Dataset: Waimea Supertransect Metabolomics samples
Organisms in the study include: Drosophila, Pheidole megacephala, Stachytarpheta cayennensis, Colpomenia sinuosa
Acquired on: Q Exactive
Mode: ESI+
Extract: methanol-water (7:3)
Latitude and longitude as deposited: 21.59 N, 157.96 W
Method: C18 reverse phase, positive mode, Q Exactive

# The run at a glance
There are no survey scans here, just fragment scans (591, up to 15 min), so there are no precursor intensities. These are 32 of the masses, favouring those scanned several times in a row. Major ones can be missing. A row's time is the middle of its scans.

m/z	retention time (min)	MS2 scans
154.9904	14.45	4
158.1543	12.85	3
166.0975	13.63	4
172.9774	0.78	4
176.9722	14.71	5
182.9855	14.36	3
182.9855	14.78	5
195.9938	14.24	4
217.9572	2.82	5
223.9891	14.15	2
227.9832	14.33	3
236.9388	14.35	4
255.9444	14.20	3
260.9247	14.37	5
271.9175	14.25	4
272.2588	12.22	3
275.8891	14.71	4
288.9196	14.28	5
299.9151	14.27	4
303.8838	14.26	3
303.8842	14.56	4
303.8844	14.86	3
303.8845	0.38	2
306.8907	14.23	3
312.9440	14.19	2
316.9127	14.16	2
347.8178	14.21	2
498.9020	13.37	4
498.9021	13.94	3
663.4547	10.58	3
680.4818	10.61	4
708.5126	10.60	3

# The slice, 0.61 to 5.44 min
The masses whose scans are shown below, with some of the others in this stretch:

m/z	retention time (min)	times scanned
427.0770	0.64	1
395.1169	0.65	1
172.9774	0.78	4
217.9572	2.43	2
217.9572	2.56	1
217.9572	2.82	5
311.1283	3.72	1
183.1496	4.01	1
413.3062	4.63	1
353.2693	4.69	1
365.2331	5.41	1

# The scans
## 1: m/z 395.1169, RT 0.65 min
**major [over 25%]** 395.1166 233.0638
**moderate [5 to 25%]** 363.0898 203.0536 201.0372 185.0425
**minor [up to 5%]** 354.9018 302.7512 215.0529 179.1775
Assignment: Ion C13H24NaO12+, likely [M+Na]+ of C13H24O12; structure open. Confidence 0.99. Likely class: Organooxygen compounds.
Peaks: 185.0425: C6H10NaO5+; 201.0372: C6H10NaO6+; 203.0536: C6H12NaO6+; 215.0529: C7H12NaO6+; 233.0638: C7H14NaO7+; 395.1166: C13H24NaO12+ precursor
Structure candidates for C13H24O12 [M+Na]+, most likely first: COC1(OC2(CO)OC(CO)C(O)C2O)OC(CO)C(O)C(O)C1O: 46%; COC1(OC2OC(CO)C(O)C(O)C2O)OC(CO)C(O)C(O)C1O: 29%; COC1(O)C(O)C(CO)OC(OC2C(CO)OC(O)C(O)C2O)C1O: 4%; something else: 21%

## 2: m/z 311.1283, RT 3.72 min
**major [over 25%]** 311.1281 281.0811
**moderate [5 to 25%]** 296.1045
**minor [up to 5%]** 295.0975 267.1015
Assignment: Ion C19H19O4+, likely [M+H]+ of C19H18O4; structure open. Confidence 0.98.
Peaks: 281.0811: C17H13O4+; 295.0975: C18H15O4+; 311.1281: C19H19O4+ precursor

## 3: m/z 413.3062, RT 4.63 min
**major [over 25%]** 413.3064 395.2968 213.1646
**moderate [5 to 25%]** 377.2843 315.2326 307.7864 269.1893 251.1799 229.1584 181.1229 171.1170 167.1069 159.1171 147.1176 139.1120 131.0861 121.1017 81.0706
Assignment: Ion formula C27H41O3+; adduct and structure open. Possibly formed in the source. Confidence 0.92.
Peaks: 81.0706: C6H9+; 121.1017: C9H13+; 131.0861: C10H11+; 139.1120: C9H15O+; 147.1176: C11H15+; 159.1171: C12H15+; 167.1069: C10H15O2+; 171.1170: C13H15+; 181.1229: C11H17O2+; 213.1646: C16H21+; 251.1799: C19H23+; 315.2326: C21H31O2+; 377.2843: C27H37O+; 395.2968: C27H39O2+; 413.3064: C27H41O3+ precursor

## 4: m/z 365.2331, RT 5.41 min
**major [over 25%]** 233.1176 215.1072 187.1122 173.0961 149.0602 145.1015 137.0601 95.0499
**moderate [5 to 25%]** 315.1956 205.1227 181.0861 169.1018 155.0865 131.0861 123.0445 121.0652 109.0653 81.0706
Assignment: Ion formula C21H33O5+; adduct and structure open. Confidence 0.99.
Peaks: 81.0706: C6H9+; 95.0499: C6H7O+; 109.0653: C7H9O+; 121.0652: C8H9O+; 123.0445: C7H7O2+; 131.0861: C10H11+; 137.0601: C8H9O2+; 145.1015: C11H13+; 149.0602: C9H9O2+; 155.0865: C12H11+; 169.1018: C13H13+; 173.0961: C12H13O+; 181.0861: C10H13O3+; 187.1122: C13H15O+; 205.1227: C13H17O2+; 233.1176: C14H17O3+

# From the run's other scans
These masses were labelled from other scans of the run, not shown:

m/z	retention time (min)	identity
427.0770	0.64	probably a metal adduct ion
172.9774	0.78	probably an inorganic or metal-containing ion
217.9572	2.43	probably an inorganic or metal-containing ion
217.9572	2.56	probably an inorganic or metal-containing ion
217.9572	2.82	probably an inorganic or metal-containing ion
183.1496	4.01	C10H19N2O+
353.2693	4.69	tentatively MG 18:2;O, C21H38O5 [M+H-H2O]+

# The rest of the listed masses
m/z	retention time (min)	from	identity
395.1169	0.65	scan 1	probably C13H24O12 [M+Na]+
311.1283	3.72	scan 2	probably C19H18O4 [M+H]+
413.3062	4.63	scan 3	C27H41O3+
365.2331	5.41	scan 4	C21H33O5+